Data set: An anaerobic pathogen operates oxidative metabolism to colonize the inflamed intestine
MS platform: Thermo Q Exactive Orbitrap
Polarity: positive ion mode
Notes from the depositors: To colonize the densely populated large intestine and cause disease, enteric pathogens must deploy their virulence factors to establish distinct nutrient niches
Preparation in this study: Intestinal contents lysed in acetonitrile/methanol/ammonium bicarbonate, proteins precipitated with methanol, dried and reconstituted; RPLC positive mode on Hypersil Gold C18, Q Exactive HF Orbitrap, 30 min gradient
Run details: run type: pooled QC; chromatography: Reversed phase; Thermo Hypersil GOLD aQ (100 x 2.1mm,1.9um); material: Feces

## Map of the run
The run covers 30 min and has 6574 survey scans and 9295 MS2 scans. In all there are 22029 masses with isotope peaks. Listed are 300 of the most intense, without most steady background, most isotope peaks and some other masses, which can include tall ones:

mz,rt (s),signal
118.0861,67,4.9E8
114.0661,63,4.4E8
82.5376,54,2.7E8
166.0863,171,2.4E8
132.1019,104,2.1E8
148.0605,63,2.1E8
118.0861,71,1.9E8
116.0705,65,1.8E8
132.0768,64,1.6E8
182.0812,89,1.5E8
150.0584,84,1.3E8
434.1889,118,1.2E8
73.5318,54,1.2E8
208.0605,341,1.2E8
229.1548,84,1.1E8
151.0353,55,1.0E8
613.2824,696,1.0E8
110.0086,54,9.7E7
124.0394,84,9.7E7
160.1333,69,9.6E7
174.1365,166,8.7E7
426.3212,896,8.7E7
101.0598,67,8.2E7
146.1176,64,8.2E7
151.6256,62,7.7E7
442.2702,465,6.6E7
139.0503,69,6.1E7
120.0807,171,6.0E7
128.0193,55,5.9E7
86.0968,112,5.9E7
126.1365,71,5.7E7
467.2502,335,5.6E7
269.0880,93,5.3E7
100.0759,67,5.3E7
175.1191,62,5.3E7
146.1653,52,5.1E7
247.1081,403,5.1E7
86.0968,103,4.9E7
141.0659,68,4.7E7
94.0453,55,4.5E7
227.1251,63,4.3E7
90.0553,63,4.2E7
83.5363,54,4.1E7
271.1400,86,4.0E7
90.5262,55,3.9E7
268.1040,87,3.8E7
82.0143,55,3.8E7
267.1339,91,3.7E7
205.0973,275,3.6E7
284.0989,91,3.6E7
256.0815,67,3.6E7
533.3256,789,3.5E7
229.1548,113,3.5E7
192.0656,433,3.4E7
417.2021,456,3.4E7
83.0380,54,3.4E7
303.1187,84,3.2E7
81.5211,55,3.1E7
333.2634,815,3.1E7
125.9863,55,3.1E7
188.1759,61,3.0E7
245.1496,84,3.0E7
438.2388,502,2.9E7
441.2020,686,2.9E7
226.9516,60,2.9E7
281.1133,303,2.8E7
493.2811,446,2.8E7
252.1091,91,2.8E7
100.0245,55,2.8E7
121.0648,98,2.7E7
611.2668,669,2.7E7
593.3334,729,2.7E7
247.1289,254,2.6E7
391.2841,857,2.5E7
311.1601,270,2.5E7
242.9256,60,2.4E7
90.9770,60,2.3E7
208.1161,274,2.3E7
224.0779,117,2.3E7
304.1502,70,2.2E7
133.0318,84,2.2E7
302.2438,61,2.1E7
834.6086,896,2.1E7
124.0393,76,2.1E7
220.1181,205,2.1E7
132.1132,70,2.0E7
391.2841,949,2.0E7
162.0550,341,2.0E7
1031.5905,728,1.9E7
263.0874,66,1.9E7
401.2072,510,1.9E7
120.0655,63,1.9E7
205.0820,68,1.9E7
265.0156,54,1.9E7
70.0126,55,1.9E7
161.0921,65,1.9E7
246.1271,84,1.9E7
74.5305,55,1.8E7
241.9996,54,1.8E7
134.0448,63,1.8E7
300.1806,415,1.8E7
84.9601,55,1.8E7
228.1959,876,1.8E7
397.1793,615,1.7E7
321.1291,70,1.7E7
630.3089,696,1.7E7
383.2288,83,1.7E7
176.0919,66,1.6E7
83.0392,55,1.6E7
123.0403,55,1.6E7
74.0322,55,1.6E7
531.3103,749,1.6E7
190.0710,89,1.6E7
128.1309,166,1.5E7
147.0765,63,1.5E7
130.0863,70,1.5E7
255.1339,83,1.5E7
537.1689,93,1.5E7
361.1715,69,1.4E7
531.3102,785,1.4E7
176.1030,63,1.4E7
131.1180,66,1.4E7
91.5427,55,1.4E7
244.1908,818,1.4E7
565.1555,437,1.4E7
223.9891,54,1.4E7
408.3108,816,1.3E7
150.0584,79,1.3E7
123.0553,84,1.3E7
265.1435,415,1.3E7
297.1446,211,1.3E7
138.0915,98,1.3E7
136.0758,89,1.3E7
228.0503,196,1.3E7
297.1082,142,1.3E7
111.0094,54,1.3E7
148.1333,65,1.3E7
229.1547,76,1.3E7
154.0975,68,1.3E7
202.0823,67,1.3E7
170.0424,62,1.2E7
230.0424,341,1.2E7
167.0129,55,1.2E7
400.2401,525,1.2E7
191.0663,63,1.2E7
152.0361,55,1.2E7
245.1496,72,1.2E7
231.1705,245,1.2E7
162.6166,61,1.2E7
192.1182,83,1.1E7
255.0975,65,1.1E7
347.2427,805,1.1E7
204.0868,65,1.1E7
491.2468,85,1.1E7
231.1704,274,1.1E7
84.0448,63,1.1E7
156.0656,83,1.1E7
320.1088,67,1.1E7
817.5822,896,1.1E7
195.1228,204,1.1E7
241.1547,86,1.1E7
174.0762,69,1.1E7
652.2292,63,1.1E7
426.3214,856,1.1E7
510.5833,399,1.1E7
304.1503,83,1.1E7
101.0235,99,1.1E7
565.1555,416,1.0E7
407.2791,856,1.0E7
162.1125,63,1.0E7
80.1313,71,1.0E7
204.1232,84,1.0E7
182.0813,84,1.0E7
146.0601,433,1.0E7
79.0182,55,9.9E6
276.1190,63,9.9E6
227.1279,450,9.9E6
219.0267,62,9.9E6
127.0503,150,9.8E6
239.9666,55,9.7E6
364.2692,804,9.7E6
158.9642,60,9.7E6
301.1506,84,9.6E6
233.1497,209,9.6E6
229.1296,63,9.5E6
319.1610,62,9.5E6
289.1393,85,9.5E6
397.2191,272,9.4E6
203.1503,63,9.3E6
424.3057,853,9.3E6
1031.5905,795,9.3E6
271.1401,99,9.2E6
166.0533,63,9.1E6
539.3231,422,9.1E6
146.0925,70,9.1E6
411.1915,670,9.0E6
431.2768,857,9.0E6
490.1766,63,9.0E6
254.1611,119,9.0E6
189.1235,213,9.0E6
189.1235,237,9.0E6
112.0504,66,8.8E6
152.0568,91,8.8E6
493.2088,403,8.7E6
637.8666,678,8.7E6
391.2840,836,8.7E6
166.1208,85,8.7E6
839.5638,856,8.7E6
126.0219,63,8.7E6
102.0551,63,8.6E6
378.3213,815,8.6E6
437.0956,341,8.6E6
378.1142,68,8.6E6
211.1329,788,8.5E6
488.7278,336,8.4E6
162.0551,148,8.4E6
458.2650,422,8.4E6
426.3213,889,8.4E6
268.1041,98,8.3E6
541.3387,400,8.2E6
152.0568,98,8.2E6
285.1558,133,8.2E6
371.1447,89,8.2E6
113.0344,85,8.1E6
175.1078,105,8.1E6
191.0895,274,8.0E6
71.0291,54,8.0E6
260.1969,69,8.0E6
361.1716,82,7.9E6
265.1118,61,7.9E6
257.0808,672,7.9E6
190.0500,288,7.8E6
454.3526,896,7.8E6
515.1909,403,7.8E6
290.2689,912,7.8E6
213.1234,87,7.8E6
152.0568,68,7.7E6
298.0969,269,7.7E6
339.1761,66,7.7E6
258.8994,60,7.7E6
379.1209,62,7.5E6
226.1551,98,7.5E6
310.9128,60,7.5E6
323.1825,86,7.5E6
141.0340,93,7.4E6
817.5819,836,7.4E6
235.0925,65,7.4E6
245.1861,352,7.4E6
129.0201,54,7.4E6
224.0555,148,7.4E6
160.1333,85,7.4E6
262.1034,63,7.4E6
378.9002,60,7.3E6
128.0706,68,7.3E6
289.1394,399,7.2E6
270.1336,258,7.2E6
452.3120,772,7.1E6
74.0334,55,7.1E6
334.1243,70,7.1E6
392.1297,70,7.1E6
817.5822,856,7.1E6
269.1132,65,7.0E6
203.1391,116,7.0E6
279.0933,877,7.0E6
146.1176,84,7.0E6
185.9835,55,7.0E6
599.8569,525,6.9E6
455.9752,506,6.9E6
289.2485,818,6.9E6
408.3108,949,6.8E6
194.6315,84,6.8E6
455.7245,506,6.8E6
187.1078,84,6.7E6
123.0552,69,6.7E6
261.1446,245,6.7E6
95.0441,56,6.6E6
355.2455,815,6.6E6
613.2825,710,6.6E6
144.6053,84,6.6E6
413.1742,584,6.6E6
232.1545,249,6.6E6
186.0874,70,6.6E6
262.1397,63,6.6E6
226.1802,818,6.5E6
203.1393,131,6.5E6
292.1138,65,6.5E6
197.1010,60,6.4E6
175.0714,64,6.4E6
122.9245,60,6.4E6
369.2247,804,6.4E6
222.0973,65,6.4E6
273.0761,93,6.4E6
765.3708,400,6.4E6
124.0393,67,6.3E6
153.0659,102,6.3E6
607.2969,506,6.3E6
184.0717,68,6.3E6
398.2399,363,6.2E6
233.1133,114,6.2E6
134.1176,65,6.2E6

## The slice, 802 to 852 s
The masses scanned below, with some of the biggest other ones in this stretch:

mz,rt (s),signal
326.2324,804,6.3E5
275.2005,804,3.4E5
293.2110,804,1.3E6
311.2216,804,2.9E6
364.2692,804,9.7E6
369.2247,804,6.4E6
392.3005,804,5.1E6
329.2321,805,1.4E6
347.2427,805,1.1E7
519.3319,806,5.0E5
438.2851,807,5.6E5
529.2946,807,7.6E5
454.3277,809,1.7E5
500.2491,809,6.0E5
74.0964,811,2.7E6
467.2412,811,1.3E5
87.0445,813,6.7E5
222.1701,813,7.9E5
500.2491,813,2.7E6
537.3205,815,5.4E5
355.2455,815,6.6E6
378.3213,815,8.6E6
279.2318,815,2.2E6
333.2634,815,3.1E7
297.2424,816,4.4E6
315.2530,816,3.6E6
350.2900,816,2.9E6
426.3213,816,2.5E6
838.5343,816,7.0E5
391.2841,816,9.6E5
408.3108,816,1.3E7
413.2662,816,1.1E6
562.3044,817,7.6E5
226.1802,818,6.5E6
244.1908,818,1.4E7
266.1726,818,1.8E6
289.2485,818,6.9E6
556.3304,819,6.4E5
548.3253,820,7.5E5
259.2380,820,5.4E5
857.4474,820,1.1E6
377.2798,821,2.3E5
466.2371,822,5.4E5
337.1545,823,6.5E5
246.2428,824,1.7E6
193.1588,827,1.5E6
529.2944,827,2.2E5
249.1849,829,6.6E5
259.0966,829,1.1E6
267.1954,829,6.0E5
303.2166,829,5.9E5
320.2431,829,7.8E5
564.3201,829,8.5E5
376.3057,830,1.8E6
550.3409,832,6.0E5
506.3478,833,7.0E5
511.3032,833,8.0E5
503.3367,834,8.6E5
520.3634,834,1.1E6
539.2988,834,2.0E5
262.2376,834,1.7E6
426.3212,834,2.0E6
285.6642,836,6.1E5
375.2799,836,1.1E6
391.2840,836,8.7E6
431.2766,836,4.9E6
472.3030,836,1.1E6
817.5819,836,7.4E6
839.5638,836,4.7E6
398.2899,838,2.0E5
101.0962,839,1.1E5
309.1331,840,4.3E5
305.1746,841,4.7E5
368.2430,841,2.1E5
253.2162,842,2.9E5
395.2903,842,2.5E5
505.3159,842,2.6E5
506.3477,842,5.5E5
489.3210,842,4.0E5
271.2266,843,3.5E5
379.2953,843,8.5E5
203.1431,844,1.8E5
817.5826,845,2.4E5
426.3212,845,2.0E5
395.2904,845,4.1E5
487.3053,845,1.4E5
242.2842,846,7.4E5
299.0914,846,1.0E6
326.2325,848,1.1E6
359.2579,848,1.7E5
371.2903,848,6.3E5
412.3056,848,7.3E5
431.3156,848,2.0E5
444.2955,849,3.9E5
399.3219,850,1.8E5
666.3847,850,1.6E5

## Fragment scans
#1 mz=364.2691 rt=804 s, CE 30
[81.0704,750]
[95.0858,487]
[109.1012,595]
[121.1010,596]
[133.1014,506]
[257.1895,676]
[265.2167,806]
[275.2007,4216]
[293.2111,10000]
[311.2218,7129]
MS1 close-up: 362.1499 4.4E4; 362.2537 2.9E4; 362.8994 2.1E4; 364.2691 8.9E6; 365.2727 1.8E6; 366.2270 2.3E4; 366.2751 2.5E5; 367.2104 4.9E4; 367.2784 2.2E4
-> Likely formula C18H34O6 ([M+NH4]+, ion C18H38NO6+).

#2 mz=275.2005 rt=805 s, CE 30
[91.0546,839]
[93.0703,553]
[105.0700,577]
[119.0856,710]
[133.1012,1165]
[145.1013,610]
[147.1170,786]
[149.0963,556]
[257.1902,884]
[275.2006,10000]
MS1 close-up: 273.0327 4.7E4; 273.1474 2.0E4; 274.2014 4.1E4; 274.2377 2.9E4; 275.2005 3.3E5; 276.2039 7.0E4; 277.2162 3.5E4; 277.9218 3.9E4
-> Elutes with scan 1, which has this ion among its fragments, so it may be a piece formed before the scan. From this scan alone: The ion is C18H27O2+. Possibly formed in the source.

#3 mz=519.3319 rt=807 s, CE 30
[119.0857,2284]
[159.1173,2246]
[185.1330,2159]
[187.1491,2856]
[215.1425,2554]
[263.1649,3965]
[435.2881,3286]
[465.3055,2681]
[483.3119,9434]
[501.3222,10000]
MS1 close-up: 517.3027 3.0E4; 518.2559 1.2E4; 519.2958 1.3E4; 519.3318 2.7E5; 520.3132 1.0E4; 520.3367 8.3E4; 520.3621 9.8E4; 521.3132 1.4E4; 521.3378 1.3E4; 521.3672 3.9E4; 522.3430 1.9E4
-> The ion is C30H47O7+.

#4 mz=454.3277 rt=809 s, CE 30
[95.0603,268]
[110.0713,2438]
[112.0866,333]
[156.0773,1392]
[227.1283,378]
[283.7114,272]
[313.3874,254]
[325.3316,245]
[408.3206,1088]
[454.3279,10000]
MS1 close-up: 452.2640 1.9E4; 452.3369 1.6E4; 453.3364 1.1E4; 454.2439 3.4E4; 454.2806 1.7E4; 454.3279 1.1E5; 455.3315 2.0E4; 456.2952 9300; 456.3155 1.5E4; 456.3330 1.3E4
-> Likely formula C24H43N3O5 ([M+H]+, ion C24H44N3O5+).

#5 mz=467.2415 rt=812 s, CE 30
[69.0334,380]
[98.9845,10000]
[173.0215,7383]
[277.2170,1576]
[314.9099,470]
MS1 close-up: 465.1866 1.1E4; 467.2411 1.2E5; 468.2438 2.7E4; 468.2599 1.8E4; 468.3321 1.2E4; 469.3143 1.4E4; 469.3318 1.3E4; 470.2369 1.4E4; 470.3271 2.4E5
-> A weak lead: LPG 15:2, C21H39O9P, [M+H]+.

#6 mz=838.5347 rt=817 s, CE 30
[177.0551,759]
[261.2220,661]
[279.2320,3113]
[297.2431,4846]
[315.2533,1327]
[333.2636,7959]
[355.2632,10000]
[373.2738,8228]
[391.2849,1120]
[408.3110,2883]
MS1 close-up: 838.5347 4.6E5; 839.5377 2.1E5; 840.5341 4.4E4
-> No confident formula. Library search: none.

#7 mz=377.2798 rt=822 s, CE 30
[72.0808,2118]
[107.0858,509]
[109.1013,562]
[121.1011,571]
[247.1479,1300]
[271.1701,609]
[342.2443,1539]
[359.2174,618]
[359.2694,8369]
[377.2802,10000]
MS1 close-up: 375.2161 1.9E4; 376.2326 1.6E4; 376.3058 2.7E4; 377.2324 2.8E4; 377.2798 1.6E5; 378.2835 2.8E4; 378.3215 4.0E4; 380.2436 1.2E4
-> Losses from the precursor: H2O to 359.2694. Likely formula C22H36N2O3 ([M+H]+, ion C22H37N2O3+).
Possible structures for C22H36N2O3 [M+H]+ (probability):
- CCC=CC=C1C(=O)C=CC1(O)CCCCCCCC(=O)NCCCCN (in silico), p=0.10
- none of these, p=0.90

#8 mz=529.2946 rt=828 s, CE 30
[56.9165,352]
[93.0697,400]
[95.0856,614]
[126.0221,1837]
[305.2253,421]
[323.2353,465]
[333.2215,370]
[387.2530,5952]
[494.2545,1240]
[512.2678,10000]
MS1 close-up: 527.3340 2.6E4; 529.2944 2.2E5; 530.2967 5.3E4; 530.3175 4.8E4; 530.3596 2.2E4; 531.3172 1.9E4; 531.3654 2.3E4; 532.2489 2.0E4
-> Losses from the precursor: NH3 to 512.2678. Best ion formula, uncertain: C26H45N2O7S+. This spectrum alone may not be enough to confirm it.

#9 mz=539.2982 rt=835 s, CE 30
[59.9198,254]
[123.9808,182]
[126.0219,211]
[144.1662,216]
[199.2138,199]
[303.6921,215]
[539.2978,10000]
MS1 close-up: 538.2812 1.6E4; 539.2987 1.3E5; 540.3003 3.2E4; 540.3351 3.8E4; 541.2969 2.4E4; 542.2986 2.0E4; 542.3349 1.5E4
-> Best ion formula, uncertain: C30H44NaO7+. This ion alone may not settle the call.

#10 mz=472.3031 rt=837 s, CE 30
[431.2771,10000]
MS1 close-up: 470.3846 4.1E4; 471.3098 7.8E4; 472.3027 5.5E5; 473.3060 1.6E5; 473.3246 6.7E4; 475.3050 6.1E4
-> The ion is C26H43NNaO5+.
Possible structures for C26H43NO5 [M+Na]+ (probability):
- glycodeoxycholic acid, CC(CCC(=O)NCC(=O)O)C1CCC2C3CCC4CC(O)CCC4(C)C3CC(O)C12C, p=0.11
- none of these, p=0.89

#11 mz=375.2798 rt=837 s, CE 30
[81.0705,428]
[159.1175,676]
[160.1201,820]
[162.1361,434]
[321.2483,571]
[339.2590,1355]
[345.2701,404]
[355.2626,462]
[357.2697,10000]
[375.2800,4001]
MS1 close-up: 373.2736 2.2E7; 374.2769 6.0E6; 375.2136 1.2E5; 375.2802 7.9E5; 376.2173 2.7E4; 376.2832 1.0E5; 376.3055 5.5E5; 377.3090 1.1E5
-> Losses from the precursor: H2O to 357.2697, 2 H2O to 339.2590. By mass alone: 159.1175 C12H15+. No confident formula. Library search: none.

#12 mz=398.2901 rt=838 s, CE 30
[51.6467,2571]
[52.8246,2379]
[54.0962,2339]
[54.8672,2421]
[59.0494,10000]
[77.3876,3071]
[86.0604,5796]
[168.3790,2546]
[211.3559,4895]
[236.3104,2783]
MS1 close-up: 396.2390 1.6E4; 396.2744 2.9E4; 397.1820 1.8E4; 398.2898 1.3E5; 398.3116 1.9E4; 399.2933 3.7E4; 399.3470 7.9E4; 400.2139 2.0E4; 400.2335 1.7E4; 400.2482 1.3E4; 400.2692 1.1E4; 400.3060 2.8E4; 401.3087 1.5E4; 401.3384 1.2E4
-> The ion is C22H40NO5+. A better scan would help confirm this. Much of the strong signal is not assigned to this ion.

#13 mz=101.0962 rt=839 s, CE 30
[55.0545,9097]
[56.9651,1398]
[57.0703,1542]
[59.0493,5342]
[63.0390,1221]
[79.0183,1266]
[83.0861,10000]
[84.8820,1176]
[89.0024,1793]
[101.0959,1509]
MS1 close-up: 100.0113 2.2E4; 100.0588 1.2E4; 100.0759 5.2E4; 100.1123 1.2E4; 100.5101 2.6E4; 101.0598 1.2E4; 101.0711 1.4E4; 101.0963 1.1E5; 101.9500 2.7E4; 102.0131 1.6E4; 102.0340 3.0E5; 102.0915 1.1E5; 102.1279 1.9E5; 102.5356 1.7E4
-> Losses from the precursor: H2O to 83.0861, C3H6 to 59.0493, C2H6O to 55.0545. Likely formula C6H12O ([M+H]+, ion C6H13O+).
Possible structures for C6H12O [M+H]+ (probability):
- Ethyl isopropyl ketone, CCC(=O)C(C)C, p=0.12
- Methyl isobutyl ketone, CC(=O)CC(C)C, p=0.03
- none of these, p=0.85

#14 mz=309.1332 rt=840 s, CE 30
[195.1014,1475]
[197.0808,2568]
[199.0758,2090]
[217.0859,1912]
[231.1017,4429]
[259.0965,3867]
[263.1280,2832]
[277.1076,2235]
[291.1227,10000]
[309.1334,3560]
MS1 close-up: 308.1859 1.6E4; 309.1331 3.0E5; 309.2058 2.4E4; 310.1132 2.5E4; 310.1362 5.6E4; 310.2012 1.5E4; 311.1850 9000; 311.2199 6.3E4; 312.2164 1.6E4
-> Likely formula C16H20O6 ([M+H]+, ion C16H21O6+).

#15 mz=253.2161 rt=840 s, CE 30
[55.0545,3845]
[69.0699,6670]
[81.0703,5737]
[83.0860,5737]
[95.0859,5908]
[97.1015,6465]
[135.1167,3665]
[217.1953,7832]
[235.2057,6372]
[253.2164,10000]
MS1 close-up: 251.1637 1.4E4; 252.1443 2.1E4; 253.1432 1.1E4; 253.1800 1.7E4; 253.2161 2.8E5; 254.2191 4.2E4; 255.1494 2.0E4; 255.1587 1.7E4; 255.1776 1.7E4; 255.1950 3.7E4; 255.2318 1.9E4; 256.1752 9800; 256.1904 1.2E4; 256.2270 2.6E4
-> The ion is C16H29O2+.

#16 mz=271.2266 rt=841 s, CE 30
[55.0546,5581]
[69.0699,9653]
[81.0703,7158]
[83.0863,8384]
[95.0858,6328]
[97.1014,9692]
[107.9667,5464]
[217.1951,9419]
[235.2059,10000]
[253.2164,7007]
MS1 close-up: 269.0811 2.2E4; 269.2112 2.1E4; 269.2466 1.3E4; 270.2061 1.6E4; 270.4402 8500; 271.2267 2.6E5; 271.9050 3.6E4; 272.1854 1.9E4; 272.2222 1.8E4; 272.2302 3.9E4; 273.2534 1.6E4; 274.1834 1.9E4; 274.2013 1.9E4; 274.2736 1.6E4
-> Level 3: related to the [M+H]+ ion of 12-Hydroxy lauric acid, O=C(O)CCCCCCCCCCCO, with +C4H6 (+54.0470 Da). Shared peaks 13, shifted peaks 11. Ion C16H31O3+, neutral C16H30O3. The scaffold is a hypothesis.

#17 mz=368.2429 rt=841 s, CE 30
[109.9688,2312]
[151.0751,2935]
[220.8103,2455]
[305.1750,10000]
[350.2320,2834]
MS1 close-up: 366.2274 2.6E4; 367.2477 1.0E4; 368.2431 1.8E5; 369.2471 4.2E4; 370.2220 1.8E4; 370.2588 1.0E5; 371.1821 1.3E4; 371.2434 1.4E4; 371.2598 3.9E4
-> The ion is C20H34NO5+.

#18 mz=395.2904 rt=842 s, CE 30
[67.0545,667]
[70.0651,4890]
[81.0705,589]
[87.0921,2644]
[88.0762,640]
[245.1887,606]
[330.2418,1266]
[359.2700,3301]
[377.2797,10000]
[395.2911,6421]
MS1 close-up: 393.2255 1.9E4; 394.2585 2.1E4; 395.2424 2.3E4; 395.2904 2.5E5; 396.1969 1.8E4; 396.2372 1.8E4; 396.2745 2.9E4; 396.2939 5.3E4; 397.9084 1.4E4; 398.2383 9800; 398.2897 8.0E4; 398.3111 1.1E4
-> Likely formula C22H38N2O4 ([M+H]+, ion C22H39N2O4+).

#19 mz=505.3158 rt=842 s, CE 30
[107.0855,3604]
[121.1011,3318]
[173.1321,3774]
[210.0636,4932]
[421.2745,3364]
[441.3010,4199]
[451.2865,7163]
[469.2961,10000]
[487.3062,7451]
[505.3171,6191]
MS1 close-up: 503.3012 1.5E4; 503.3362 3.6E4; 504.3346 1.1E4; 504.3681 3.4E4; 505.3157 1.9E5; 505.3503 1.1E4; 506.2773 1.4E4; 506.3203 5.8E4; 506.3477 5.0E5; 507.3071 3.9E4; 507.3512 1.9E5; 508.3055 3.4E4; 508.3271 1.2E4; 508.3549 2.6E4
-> The ion is C29H45O7+.

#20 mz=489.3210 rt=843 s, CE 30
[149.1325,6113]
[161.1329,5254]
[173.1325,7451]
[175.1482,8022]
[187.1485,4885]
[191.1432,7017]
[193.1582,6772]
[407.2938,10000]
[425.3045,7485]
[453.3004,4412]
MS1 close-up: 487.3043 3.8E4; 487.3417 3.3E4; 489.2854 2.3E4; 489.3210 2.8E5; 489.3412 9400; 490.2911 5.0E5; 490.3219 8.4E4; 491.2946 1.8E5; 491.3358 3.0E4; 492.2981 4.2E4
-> The ion is C29H45O6+.

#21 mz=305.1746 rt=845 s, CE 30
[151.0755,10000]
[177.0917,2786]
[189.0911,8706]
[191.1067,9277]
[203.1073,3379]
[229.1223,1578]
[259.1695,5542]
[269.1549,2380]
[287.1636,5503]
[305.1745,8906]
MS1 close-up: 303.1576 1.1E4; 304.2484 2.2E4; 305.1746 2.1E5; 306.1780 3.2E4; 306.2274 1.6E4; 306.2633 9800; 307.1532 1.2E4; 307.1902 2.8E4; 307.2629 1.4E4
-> The ion is C18H25O4+.

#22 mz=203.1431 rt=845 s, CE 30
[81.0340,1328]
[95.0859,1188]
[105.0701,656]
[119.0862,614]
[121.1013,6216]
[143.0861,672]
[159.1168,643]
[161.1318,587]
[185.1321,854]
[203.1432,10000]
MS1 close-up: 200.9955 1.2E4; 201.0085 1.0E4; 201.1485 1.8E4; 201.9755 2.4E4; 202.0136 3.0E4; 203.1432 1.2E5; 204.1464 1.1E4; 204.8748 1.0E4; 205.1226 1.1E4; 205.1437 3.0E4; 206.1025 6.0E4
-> The ion is C14H19O+.

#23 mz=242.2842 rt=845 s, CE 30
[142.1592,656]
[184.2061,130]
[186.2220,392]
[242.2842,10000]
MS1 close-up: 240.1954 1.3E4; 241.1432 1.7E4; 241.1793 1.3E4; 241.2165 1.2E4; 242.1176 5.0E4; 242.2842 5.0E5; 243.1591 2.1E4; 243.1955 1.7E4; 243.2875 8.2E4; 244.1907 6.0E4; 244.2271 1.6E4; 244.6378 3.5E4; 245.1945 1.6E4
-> C16H36N, seen as [M]+; assigned to Tetrabutylammonium, CCCC[N+](CCCC)(CCCC)CCCC.
Possible structures for C16H36N [M]+ (probability):
- Tetrabutylammonium, CCCC[N+](CCCC)(CCCC)CCCC, p=0.95
- none of these, p=0.05

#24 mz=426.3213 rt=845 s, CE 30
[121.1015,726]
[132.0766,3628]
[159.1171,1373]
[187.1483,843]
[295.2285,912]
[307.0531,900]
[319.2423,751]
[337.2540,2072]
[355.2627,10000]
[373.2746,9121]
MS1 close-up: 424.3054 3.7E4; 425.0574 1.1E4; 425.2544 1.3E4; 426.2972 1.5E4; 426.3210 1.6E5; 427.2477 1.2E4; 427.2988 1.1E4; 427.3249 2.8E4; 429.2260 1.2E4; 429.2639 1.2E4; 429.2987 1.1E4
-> [M+NH4]+ of C24H40O5: cholic acid, CC(CCC(=O)O)C1CCC2C3C(O)CC4CC(O)CCC4(C)C3CC(O)C12C, or an isomer much like it. Likely class: Steroids and steroid derivatives.
Possible structures for C24H40O5 [M+NH4]+ (probability):
- cholic acid, CC(CCC(=O)O)C1CCC2C3C(O)CC4CC(O)CCC4(C)C3CC(O)C12C, p=0.36
- avicholic acid, CC(CCC(=O)O)C1C(O)CC2C3C(O)CC4CC(O)CCC4(C)C3CCC21C, p=0.04
- none of these, p=0.60

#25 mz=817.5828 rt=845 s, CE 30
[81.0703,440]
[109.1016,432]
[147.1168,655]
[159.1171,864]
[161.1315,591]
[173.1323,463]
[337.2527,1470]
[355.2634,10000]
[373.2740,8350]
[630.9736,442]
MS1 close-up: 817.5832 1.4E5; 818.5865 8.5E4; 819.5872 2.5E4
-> Elutes with scan 24, and the two masses fit one molecule, C24H40O5, as [M+NH4]+ there and [2M+H]+ here. The ion is then C48H81O10+.

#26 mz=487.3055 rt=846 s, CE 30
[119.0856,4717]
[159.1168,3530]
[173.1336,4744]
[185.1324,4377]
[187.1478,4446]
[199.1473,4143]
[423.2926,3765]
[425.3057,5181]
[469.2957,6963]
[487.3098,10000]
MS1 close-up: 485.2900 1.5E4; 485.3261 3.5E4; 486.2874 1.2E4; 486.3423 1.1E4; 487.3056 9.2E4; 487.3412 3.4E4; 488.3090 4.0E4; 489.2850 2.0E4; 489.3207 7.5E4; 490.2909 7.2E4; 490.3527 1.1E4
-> Losses from the precursor: H2O to 469.2957. By mass alone: 159.1168 C12H15+, 119.0856 C9H11+. No confident formula. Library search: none.

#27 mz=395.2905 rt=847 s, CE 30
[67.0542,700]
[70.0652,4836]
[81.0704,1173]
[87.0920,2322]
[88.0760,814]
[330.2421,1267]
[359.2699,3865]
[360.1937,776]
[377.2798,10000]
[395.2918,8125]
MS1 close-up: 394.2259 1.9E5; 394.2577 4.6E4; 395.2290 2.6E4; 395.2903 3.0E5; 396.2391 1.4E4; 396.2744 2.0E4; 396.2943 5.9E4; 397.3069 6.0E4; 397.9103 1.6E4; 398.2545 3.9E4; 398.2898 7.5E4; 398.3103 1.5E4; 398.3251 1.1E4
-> The ion is C22H39N2O4+.

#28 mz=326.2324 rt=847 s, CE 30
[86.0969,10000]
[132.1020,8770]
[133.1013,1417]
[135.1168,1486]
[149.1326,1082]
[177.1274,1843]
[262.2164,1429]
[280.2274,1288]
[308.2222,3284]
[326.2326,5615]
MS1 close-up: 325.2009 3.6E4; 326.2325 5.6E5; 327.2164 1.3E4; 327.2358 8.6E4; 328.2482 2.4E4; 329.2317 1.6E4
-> The ion is C18H32NO4+.

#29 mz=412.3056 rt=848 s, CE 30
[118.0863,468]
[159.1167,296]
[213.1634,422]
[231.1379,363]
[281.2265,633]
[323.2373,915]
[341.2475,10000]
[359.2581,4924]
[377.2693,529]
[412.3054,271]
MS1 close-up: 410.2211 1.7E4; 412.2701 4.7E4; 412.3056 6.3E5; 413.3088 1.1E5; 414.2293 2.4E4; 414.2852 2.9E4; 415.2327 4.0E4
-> Tentatively Norcholic acid, CC(CC(=O)O)C1CCC2C3C(O)CC4CC(O)CCC4(C)C3CC(O)C12C (C23H38O5, [M+NH4]+).
Possible structures for C23H38O5 [M+NH4]+ (probability):
- Norcholic acid, CC(CC(=O)O)C1CCC2C3C(O)CC4CC(O)CCC4(C)C3CC(O)C12C, p=0.53
- CC(CCC(=O)O)C1CCC2C1C(O)CC1C2C(O)CC2CC(O)CCC21C, p=0.08
- CC(CCC(=O)O)C1CCC2C3C(O)CC4CC(O)CCC4C3CC(O)C12C, p=0.05
- Noravicholic acid, CC(CC(=O)O)C1C(O)CC2C3C(O)CC4CC(O)CCC4(C)C3CCC21C, p=0.04
- CC(CCC(=O)O)C1C(O)CC2C1CCC1C2C(O)CC2CC(O)CCC21C, p=0.04
- none of these, p=0.26

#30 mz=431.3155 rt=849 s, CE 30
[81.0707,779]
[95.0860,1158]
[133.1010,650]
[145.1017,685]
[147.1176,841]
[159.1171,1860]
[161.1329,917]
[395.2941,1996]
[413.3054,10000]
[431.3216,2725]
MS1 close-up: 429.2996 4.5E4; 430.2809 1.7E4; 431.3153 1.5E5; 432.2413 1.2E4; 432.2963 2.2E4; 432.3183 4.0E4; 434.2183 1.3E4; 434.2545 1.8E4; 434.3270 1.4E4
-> The ion is C27H43O4+.

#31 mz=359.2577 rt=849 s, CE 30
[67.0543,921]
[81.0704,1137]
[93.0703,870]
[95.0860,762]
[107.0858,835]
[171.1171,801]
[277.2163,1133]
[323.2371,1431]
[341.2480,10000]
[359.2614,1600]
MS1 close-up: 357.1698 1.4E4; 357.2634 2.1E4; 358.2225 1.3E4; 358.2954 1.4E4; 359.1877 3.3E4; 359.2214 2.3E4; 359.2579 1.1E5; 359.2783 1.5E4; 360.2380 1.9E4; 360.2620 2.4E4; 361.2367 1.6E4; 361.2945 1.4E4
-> Comes out with scan 29, and together they fit one molecule, C23H38O5, as [M+NH4]+ there and [M+H-2H2O]+ here. So this ion is probably C23H35O3+.

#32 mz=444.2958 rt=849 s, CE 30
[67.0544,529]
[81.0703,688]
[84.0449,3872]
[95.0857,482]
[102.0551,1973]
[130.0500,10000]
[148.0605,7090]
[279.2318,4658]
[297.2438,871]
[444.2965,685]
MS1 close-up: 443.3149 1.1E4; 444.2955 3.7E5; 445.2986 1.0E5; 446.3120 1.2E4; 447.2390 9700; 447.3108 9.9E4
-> [M+H]+ of C23H41NO7; a weak lead is 2-(17-carboxyheptadecanoylamino)pentanedioic acid, O=C(O)CCCCCCCCCCCCCCCCC(=O)NC(CCC(=O)O)C(=O)O or something close to it.
Possible structures for C23H41NO7 [M+H]+ (probability):
- 2-(17-carboxyheptadecanoylamino)pentanedioic acid, O=C(O)CCCCCCCCCCCCCCCCC(=O)NC(CCC(=O)O)C(=O)O, p=0.17
- O=C(O)CCC(NC(=O)CCCCCCCC1OC1CCCCCCCCO)C(=O)O (in silico), p=0.05
- CCCCCCC(O)CC1OC1CCCCCCCC(=O)NC(CCC(=O)O)C(=O)O (in silico), p=0.04
- none of these, p=0.74

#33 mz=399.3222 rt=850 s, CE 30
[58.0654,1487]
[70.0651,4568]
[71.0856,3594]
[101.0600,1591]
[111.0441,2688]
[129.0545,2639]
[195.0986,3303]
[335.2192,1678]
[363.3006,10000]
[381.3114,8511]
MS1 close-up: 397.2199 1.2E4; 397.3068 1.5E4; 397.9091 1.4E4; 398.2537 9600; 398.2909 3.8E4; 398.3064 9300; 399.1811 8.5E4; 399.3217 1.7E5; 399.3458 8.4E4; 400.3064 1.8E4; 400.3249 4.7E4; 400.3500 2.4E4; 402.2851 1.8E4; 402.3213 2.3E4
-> Likely formula C22H42N2O4 ([M+H]+, ion C22H43N2O4+).

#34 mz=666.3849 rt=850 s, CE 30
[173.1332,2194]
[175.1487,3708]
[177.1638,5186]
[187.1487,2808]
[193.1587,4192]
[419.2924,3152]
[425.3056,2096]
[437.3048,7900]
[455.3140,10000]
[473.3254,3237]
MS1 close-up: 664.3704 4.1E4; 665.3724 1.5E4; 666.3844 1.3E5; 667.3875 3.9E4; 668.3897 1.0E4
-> Likely formula C35H52O11 ([M+NH4]+, ion C35H56NO11+).

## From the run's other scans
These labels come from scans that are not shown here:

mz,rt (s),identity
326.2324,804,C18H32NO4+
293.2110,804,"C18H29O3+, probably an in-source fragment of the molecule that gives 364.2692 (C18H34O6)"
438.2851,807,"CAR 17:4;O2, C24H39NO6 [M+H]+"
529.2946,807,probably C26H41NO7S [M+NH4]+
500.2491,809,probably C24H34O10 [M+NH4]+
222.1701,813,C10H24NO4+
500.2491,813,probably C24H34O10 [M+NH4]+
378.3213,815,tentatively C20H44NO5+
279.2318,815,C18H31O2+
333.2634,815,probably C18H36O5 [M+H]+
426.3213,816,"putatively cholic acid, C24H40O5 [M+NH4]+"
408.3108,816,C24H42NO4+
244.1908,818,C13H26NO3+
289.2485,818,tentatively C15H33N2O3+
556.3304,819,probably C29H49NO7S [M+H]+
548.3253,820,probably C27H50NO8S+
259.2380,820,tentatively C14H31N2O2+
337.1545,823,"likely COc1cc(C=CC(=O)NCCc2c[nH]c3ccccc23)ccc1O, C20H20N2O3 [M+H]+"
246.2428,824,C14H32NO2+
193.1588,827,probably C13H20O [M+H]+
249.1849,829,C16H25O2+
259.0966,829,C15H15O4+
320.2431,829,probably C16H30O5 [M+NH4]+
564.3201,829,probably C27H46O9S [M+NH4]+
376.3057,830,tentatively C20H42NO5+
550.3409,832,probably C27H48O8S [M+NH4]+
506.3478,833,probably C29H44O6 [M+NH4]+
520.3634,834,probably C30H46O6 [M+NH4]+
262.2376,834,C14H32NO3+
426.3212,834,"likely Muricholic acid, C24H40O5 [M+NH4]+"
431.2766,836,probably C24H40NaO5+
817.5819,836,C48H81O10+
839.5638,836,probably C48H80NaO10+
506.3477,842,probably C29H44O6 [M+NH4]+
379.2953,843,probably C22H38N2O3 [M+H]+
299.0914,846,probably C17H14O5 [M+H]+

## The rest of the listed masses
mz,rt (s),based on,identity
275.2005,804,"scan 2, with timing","C18H27O2+, probably an in-source fragment of the molecule that gives 364.2692 (C18H34O6)"
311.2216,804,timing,probably [M+H-2H2O]+ of the molecule that gives 364.2692 (C18H34O6)
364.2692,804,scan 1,probably C18H34O6 [M+NH4]+
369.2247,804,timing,probably [M+Na]+ of the molecule that gives 364.2692 (C18H34O6)
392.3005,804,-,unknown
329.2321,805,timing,probably [M+H-H2O]+ of the molecule that gives 364.2692 (C18H34O6)
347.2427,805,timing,probably [M+H]+ of the molecule that gives 364.2692 (C18H34O6)
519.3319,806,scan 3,C30H47O7+
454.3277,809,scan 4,probably C24H43N3O5 [M+H]+
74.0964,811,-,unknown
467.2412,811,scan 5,"tentatively LPG 15:2, C21H39O9P [M+H]+"
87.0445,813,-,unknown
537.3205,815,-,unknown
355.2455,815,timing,probably [M+Na]+ of the molecule that gives 333.2634 (C18H36O5)
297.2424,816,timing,probably [M+H-2H2O]+ of the molecule that gives 333.2634 (C18H36O5)
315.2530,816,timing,probably [M+H-H2O]+ of the molecule that gives 333.2634 (C18H36O5)
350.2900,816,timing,probably [M+NH4]+ of the molecule that gives 333.2634 (C18H36O5)
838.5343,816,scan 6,unknown
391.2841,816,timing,probably [M+H-H2O]+ of the molecule that gives 426.3213 (putatively cholic acid)
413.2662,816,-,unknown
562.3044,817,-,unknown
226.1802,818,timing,probably [M+H-H2O]+ of the molecule that gives 244.1908 (C13H25NO3)
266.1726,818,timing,probably [M+Na]+ of the molecule that gives 244.1908 (C13H25NO3)
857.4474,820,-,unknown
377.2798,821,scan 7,probably C22H36N2O3 [M+H]+
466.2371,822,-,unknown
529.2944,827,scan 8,tentatively C26H45N2O7S+
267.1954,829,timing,probably [M+H-2H2O]+ of the molecule that gives 320.2431 (C16H30O5)
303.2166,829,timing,probably [M+H]+ of the molecule that gives 320.2431 (C16H30O5)
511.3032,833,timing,probably [M+Na]+ of the molecule that gives 506.3478 (C29H44O6)
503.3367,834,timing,probably [M+H]+ of the molecule that gives 520.3634 (C30H46O6)
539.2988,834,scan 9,tentatively C30H44NaO7+
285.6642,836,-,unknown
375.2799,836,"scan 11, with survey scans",probably an isotope peak of 373.2735
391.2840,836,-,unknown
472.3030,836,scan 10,C26H43NNaO5+
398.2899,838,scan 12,probably C22H40NO5+ (the spectrum may be mixed)
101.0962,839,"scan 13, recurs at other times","probably C6H12O [M+H]+ (perhaps background, or a peak's tail)"
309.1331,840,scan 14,probably C16H20O6 [M+H]+
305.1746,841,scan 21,C18H25O4+
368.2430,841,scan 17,C20H34NO5+
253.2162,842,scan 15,C16H29O2+
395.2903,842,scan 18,probably C22H38N2O4 [M+H]+
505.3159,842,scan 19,C29H45O7+
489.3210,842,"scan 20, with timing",probably [M+H]+ of the molecule that gives 506.3477 (C29H44O6)
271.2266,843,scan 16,probably C16H30O3 [M+H]+
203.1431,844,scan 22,C14H19O+
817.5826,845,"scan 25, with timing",probably [2M+H]+ of the molecule that gives 426.3212 (cholic acid or an isomer)
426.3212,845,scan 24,"cholic acid or an isomer, C24H40O5 [M+NH4]+"
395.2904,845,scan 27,C22H39N2O4+
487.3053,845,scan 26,unknown
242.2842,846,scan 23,"Tetrabutylammonium, C16H36N [M]+, usually a lab contaminant"
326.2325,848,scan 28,C18H32NO4+
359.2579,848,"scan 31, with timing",probably [M+H-2H2O]+ of the molecule that gives 412.3056 (tentatively Norcholic acid)
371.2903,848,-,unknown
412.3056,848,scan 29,"tentatively Norcholic acid, C23H38O5 [M+NH4]+"
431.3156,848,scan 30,C27H43O4+
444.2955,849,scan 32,"tentatively 2-(17-carboxyheptadecanoylamino)pentanedioic acid or an isomer, C23H41NO7 [M+H]+"
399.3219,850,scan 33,probably C22H42N2O4 [M+H]+
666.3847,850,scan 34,probably C35H52O11 [M+NH4]+

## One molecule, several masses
- At 804 s, 7 masses probably come from one molecule, C18H34O6: 364.2692 [M+NH4]+, 347.2427 [M+H]+, 369.2247 [M+Na]+, 329.2321 [M+H-H2O]+, 311.2216 [M+H-2H2O]+, 275.2005 fragment and 293.2110 fragment.
- At 815 s, 5 masses probably come from one molecule, C18H36O5: 333.2634 [M+H]+, 355.2455 [M+Na]+, 350.2900 [M+NH4]+, 315.2530 [M+H-H2O]+ and 297.2424 [M+H-2H2O]+.
- At 816 s, 2 masses probably come from one molecule, putatively cholic acid (C24H40O5): 426.3213 [M+NH4]+ and 391.2841 [M+H-H2O]+.
- At 818 s, 3 masses probably come from one molecule, C13H25NO3: 244.1908 [M+H]+, 266.1726 [M+Na]+ and 226.1802 [M+H-H2O]+.
- At 829 s, 3 masses probably come from one molecule, C16H30O5: 320.2431 [M+NH4]+, 303.2166 [M+H]+ and 267.1954 [M+H-2H2O]+.
- At 833 s, 2 masses probably come from one molecule, C29H44O6: 506.3478 [M+NH4]+ and 511.3032 [M+Na]+.
- At 834 s, 2 masses probably come from one molecule, C30H46O6: 520.3634 [M+NH4]+ and 503.3367 [M+H]+.
- At 842 s, 2 masses probably come from one molecule, C29H44O6: 506.3477 [M+NH4]+ and 489.3210 [M+H]+.
- At 845 s, 2 masses probably come from one molecule, cholic acid or an isomer (C24H40O5): 426.3212 [M+NH4]+ and 817.5826 [2M+H]+.
- At 848 s, 2 masses probably come from one molecule, tentatively Norcholic acid (C23H38O5): 412.3056 [M+NH4]+ and 359.2579 [M+H-2H2O]+.